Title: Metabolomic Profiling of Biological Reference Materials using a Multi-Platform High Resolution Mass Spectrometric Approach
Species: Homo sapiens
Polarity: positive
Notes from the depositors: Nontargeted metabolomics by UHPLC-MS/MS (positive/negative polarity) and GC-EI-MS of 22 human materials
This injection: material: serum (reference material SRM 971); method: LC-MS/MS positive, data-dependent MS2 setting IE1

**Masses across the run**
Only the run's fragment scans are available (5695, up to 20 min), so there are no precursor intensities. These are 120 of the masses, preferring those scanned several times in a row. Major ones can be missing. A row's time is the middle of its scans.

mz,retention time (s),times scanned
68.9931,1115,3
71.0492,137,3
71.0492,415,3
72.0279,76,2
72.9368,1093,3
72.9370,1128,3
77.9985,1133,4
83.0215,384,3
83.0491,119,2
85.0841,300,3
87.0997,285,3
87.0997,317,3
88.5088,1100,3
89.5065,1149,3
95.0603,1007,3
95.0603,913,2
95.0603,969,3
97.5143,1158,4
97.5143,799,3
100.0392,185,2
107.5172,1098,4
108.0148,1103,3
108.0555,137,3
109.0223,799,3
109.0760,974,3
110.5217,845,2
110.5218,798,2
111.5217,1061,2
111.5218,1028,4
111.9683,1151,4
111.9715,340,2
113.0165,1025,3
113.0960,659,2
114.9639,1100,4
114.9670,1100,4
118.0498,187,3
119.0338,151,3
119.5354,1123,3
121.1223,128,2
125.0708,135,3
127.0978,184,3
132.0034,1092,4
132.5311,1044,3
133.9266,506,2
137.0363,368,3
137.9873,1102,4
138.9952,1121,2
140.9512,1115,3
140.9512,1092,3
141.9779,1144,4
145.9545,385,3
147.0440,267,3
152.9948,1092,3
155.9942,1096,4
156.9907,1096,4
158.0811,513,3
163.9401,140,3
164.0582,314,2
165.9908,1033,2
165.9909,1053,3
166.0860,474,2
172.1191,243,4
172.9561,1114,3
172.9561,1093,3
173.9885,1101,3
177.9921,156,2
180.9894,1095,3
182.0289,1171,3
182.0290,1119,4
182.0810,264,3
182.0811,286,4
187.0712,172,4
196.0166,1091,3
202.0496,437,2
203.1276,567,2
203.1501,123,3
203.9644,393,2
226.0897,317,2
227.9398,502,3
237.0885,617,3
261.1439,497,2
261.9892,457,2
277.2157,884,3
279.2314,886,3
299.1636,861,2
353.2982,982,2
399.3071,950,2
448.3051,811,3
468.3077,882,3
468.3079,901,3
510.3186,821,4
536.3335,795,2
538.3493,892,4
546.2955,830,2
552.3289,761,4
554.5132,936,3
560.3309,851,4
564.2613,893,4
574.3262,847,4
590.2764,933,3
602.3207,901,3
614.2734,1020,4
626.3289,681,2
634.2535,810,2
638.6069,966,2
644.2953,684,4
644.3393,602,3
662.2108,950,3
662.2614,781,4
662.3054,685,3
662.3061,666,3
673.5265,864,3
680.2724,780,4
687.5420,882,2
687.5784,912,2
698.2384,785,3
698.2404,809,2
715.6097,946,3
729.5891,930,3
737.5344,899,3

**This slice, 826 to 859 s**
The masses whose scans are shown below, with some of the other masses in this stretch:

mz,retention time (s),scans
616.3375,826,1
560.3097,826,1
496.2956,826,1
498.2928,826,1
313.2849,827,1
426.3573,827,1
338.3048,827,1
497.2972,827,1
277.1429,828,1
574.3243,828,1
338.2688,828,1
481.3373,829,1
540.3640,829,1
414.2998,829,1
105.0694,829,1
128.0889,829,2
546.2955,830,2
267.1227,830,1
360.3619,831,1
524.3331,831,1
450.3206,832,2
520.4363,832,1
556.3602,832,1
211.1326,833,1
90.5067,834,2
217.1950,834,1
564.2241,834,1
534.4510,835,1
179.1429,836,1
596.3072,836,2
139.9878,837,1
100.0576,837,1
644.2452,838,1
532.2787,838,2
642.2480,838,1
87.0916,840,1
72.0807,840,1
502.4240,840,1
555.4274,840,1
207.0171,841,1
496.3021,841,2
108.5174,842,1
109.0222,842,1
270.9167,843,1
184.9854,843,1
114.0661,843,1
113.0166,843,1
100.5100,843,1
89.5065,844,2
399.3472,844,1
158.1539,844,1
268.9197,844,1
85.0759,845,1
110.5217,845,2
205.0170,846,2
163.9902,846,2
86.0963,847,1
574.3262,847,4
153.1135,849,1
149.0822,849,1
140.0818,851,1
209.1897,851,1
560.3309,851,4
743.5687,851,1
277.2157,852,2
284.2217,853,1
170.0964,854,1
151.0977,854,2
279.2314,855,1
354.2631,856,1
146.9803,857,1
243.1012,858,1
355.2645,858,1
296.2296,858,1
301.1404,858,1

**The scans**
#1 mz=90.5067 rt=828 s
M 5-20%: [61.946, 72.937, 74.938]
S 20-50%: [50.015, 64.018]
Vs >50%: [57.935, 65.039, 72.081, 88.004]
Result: No formula scored well. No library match.

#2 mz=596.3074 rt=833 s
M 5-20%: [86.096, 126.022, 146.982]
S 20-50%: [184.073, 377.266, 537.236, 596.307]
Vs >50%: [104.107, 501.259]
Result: Ion formula probably C26H53ClNNaO8P+. Another ion of the same compound would help confirm this.
Peak formulas, by exact mass:
- 86.096 = C5H12N+
- 104.107 = C5H14NO+
- 537.236 = C23H44ClNaO8P+ (loss of C3H9N)
- 596.307 = C26H53ClNNaO8P+ precursor

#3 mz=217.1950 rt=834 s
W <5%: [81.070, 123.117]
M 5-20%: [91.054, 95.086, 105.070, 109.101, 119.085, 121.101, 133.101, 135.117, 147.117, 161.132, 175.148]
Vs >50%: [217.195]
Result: Composition C16H25+; not identified further.
Peak formulas, by exact mass:
- 81.070 = C6H9+
- 91.054 = C7H7+
- 95.086 = C7H11+
- 105.070 = C8H9+
- 109.101 = C8H13+
- 119.085 = C9H11+ (loss of C7H14)
- 121.101 = C9H13+ (loss of C7H12)
- 123.117 = C9H15+ (loss of C7H10)
- 133.101 = C10H13+ (loss of C6H12)
- 135.117 = C10H15+ (loss of C6H10)
- 147.117 = C11H15+ (loss of C5H10)
- 161.132 = C12H17+ (loss of C4H8)
- 175.148 = C13H19+ (loss of C3H6)
- 217.195 = C16H25+ precursor

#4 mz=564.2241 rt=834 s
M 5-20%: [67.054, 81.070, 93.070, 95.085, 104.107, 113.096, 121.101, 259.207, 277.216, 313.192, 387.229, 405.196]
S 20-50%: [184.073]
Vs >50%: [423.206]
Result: Precursor loses C2H8NO4P to 423.206. By mass alone: 121.101 C9H13+, 113.096 C7H13O+, 104.107 C5H14NO+, 95.085 C7H11+, 93.070 C7H9+, 81.070 C6H9+, 67.054 C5H7+. No formula scored well. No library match.

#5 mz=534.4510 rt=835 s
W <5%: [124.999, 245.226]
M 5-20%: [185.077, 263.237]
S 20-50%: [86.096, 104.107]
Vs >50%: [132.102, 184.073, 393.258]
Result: By mass alone: 132.102 C6H14NO2+, 104.107 C5H14NO+, 86.096 C5H12N+. No formula scored well. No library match.

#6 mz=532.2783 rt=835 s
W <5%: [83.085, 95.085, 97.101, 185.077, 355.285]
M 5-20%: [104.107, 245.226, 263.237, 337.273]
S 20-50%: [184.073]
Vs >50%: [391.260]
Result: Precursor loses C2H8NO4P to 391.260. By mass alone: 104.107 C5H14NO+. No formula scored well. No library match.

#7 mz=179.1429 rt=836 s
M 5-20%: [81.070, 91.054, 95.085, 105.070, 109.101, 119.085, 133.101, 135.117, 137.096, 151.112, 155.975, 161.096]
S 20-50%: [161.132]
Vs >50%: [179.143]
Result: Composition C12H19O+; not identified further.
Peak formulas, by exact mass:
- 81.070 = C6H9+ (loss of C6H10O)
- 91.054 = C7H7+ (loss of C5H12O)
- 95.085 = C7H11+ (loss of C5H8O)
- 105.070 = C8H9+ (loss of C4H10O)
- 109.101 = C8H13+ (loss of C4H6O)
- 119.085 = C9H11+ (loss of C3H8O)
- 133.101 = C10H13+ (loss of C2H6O)
- 135.117 = C10H15+ (loss of C2H4O)
- 137.096 = C9H13O+ (loss of C3H6)
- 151.112 = C10H15O+ (loss of C2H4)
- 161.132 = C12H17+ (loss of H2O)
- 179.143 = C12H19O+ precursor

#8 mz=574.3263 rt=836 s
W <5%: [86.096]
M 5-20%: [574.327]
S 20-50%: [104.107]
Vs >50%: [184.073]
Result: Composition C26H54ClNO8P+; not identified further. Likely class: Glycerophospholipids.
Peak formulas, by exact mass:
- 86.096 = C5H12N+
- 104.107 = C5H14NO+
- 574.327 = C26H54ClNO8P+ precursor
Possible structures for C26H54ClNO8P [M]+ (probability):
- CCCCCCCCC(O)C(Cl)CCCCCCCC(=O)OC(CO)CO[P+]([O-])(O)OCC[N+](C)(C)C (14%)
- something else (86%)

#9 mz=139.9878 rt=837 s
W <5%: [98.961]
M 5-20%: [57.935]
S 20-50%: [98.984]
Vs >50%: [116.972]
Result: Reads as inorganic or metal-containing ion.

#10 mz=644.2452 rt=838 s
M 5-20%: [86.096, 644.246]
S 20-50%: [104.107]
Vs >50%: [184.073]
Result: By mass alone: 104.107 C5H14NO+, 86.096 C5H12N+. Tentative formulas, best first: C34H39NNaO10+ 0.29. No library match.

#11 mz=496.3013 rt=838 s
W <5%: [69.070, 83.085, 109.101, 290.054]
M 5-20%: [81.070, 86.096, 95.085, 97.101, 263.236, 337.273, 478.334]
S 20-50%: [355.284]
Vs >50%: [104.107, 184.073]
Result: Composition C23H47NO8P+; not identified further. Likely class: Glycerophospholipids.
Peak formulas, by exact mass:
- 69.070 = C5H9+
- 81.070 = C6H9+
- 83.085 = C6H11+
- 86.096 = C5H12N+
- 95.085 = C7H11+
- 97.101 = C7H13+
- 104.107 = C5H14NO+
- 109.101 = C8H13+
- 184.073 = C5H15NO4P+
- 263.236 = C18H31O+
- 337.273 = C21H37O3+
- 355.284 = C21H39O4+

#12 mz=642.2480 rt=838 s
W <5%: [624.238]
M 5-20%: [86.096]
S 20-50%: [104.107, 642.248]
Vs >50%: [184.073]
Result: Tentative formulas, best first: C40H36NO7+ 0.82. If right, neutral C40H35NO7, [M+H]+. Under C40H36NO7+: assigned product ions: 624.238 C40H34NO6+, 104.107 C5H14NO+, 86.096 C5H12N+. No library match.

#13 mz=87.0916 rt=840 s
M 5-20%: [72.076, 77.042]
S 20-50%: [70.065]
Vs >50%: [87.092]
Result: Likely formula C4H10N2 ([M+H]+, ion C4H11N2+).
Peak formulas, by exact mass:
- 70.065 = C4H8N+ (loss of NH3)
- 87.092 = C4H11N2+ precursor
Possible structures for C4H10N2 [M+H]+ (probability):
- 3-iminobutan-2-amine, CC(=N)C(C)N (37%)
- 2-methylcyclopropane-1,1-diamine, CC1CC1(N)N (6%)
- 1-Aminopyrrolidine, NN1CCCC1 (4%)
- something else (53%)

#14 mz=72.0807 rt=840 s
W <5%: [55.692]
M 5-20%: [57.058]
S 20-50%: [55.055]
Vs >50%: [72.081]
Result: Composition C4H10N+; not identified further.
Peak formulas, by exact mass:
- 55.055 = C4H7+ (loss of NH3)
- 72.081 = C4H10N+ precursor

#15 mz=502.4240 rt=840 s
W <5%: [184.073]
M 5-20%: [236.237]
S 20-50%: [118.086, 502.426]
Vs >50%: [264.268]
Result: Tentative formulas, best first: C32H56NO3+ 0.82. Under C32H56NO3+: peaks explained: 264.268 C18H34N+, 236.237 C16H30N+, 118.086 C5H12NO2+. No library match.

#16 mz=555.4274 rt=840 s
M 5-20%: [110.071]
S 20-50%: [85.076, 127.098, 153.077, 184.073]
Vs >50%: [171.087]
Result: By mass alone: 171.087 C6H11N4O2+, 153.077 C6H9N4O+, 127.098 C5H11N4+, 110.071 C5H8N3+, 85.076 C4H9N2+. No formula scored well. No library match.

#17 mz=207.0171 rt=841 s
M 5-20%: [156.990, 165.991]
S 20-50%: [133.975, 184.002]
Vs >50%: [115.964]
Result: Reads as inorganic or metal-containing ion. A better scan would help confirm this.

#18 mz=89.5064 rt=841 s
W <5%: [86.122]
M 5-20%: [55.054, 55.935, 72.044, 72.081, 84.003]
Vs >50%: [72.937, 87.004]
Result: No formula scored well. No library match.

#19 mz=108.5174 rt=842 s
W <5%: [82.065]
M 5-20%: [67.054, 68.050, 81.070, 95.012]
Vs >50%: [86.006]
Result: No formula scored well. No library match.

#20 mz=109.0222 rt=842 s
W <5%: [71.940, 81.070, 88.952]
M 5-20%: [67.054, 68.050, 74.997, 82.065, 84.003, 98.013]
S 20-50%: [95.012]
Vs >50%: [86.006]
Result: No formula scored well. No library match.

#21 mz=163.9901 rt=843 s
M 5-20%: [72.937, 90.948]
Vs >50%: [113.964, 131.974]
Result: Reads as inorganic or metal-containing ion.

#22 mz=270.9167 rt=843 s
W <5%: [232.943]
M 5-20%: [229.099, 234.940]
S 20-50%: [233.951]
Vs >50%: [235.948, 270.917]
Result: Ion formula probably C8H5Cl4N2+. The selected precursor is its M+2 isotope peak.

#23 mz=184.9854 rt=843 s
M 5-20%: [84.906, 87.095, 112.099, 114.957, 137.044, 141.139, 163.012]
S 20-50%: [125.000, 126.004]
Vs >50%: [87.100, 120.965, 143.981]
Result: Reads as inorganic or metal-containing ion. A better scan would help confirm this.

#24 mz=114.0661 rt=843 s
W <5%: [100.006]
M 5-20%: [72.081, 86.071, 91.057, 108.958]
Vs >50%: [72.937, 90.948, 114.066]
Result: Ion formula probably C4H8N3O+. This spectrum alone may not be enough to confirm it. Some main peaks are unassigned, so the spectrum may be mixed.

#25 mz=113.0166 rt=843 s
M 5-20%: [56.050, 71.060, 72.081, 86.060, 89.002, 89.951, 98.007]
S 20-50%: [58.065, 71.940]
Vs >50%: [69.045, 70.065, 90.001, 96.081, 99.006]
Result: No formula scored well. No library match.

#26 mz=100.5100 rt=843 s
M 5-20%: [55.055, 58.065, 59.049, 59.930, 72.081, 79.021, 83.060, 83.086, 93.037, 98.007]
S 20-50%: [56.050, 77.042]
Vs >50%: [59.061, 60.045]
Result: No formula scored well. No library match.

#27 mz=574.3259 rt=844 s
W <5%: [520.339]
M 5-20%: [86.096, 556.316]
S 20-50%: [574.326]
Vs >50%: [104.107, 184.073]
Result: Composition C26H54ClNO8P+; not identified further. Likely class: Glycerophospholipids.
Peak formulas, by exact mass:
- 86.096 = C5H12N+
- 104.107 = C5H14NO+
- 520.339 = C26H51NO7P+
- 556.316 = C26H52ClNO7P+ (loss of H2O)
- 574.326 = C26H54ClNO8P+ precursor
Possible structures for C26H54ClNO8P [M]+ (probability):
- CCCCCCCCC(O)C(Cl)CCCCCCCC(=O)OC(CO)CO[P+]([O-])(O)OCC[N+](C)(C)C (14%)
- something else (86%)

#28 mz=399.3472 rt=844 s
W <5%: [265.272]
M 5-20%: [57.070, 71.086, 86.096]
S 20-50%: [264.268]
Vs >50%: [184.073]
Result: By mass alone: 86.096 C5H12N+, 71.086 C5H11+, 57.070 C4H9+. No formula scored well. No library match.

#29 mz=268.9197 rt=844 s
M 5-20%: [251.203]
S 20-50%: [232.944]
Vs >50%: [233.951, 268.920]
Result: Likely formula C8H4Cl4N2 ([M+H]+, ion C8H5Cl4N2+).
Peak formulas, by exact mass:
- 232.944 = C8H4Cl3N2+ (loss of HCl)
- 233.951 = C8H5Cl3N2+•
- 268.920 = C8H5Cl4N2+ precursor
Possible structures for C8H4Cl4N2 [M+H]+ (probability):
- 3,4,5,6-tetrachloro-1H-indol-2-amine, Nc1[nH]c2cc(Cl)c(Cl)c(Cl)c2c1Cl (13%)
- 6-chloro-2-(trichloromethyl)-1H-benzimidazole, Clc1ccc2nc(C(Cl)(Cl)Cl)[nH]c2c1 (6%)
- something else (81%)

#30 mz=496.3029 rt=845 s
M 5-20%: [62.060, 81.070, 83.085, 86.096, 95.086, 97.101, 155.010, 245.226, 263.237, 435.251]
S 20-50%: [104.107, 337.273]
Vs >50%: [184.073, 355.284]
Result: Composition C23H47NO8P+; not identified further. Likely class: Glycerophospholipids.
Peak formulas, by exact mass:
- 62.060 = C2H8NO+
- 81.070 = C6H9+
- 83.085 = C6H11+
- 86.096 = C5H12N+
- 95.086 = C7H11+
- 97.101 = C7H13+
- 104.107 = C5H14NO+
- 155.010 = C3H8O5P+
- 184.073 = C5H15NO4P+
- 245.226 = C18H29+
- 263.237 = C18H31O+
- 337.273 = C21H37O3+
- 355.284 = C21H39O4+
- 435.251 = C21H40O7P+ (loss of C2H7NO)

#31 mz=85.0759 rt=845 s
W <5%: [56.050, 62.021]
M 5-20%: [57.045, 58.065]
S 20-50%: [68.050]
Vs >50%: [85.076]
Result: Composition C4H9N2+; not identified further.
Peak formulas, by exact mass:
- 56.050 = C3H6N+ (loss of CH3N)
- 57.045 = C2H5N2+ (loss of C2H4)
- 58.065 = C3H8N+ (loss of HCN)
- 68.050 = C4H6N+ (loss of NH3)
- 85.076 = C4H9N2+ precursor

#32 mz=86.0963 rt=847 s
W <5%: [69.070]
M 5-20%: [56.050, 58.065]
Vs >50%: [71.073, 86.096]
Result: Composition C5H12N+; not identified further. A better scan would help confirm this.
Peak formulas, by exact mass:
- 56.050 = C3H6N+ (loss of C2H6)
- 58.065 = C3H8N+ (loss of C2H4)
- 69.070 = C5H9+ (loss of NH3)
- 86.096 = C5H12N+ precursor

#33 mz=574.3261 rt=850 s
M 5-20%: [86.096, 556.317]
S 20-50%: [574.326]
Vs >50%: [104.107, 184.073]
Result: Composition C26H54ClNO8P+; not identified further. Likely class: Glycerophospholipids.
Peak formulas, by exact mass:
- 86.096 = C5H12N+
- 104.107 = C5H14NO+
- 556.317 = C26H52ClNO7P+ (loss of H2O)
- 574.326 = C26H54ClNO8P+ precursor
Possible structures for C26H54ClNO8P [M]+ (probability):
- CCCCCCCCC(O)C(Cl)CCCCCCCC(=O)OC(CO)CO[P+]([O-])(O)OCC[N+](C)(C)C (14%)
- something else (86%)

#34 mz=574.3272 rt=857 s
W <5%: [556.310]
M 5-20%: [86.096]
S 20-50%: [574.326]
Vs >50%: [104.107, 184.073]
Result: Composition C26H54ClNO8P+; not identified further. Likely class: Glycerophospholipids.
Peak formulas, by exact mass:
- 86.096 = C5H12N+
- 104.107 = C5H14NO+
- 574.326 = C26H54ClNO8P+ precursor
Possible structures for C26H54ClNO8P [M]+ (probability):
- CCCCCCCCC(O)C(Cl)CCCCCCCC(=O)OC(CO)CO[P+]([O-])(O)OCC[N+](C)(C)C (14%)
- something else (86%)

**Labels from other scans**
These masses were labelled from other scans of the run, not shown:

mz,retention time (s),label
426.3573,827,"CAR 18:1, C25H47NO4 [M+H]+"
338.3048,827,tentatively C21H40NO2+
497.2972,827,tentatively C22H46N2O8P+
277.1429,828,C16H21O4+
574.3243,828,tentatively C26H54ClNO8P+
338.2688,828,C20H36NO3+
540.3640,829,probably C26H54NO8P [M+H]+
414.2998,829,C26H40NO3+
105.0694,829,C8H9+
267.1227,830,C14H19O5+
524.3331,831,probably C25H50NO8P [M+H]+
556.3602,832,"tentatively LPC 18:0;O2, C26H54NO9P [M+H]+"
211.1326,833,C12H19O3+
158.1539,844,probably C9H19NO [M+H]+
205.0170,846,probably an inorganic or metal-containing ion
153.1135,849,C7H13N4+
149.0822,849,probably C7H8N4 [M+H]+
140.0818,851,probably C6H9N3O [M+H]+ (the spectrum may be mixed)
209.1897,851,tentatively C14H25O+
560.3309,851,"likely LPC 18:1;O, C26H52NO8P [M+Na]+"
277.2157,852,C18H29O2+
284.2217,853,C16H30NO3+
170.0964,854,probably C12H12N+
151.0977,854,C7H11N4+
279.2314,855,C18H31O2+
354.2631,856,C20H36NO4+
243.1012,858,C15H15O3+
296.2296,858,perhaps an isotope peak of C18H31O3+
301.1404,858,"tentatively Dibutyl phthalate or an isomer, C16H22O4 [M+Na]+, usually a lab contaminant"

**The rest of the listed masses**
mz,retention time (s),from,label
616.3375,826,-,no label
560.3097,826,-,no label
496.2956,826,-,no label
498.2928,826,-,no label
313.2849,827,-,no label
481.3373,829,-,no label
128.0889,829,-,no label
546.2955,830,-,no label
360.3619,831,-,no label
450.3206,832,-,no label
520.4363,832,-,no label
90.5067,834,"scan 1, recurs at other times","no label (perhaps background, or a peak's tail)"
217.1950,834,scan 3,C16H25+
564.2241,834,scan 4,no label
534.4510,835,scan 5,no label
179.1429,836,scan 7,C12H19O+
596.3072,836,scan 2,tentatively C26H53ClNNaO8P+
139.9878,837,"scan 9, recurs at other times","probably an inorganic or metal-containing ion (perhaps background, or a peak's tail)"
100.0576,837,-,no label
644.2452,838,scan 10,no label
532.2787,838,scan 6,no label
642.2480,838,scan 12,no label
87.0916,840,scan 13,probably C4H10N2 [M+H]+
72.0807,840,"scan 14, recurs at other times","C4H10N+ (perhaps background, or a peak's tail)"
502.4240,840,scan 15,no label
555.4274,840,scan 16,no label
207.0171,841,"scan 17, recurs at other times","probably an inorganic or metal-containing ion (perhaps background, or a peak's tail)"
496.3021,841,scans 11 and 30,C23H47NO8P+
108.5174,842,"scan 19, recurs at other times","no label (perhaps background, or a peak's tail)"
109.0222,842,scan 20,no label
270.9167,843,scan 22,perhaps an isotope peak of C8H5Cl4N2+
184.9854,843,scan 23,probably an inorganic or metal-containing ion
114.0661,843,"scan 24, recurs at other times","tentatively C4H8N3O+ (the spectrum may be mixed) (perhaps background, or a peak's tail)"
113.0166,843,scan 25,no label
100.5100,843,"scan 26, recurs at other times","no label (perhaps background, or a peak's tail)"
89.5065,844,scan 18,no label
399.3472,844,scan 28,no label
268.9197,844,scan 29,probably C8H4Cl4N2 [M+H]+
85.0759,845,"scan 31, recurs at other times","C4H9N2+ (perhaps background, or a peak's tail)"
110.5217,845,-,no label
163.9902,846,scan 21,probably an inorganic or metal-containing ion
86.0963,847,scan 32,probably C5H12N+
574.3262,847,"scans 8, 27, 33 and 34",C26H54ClNO8P+
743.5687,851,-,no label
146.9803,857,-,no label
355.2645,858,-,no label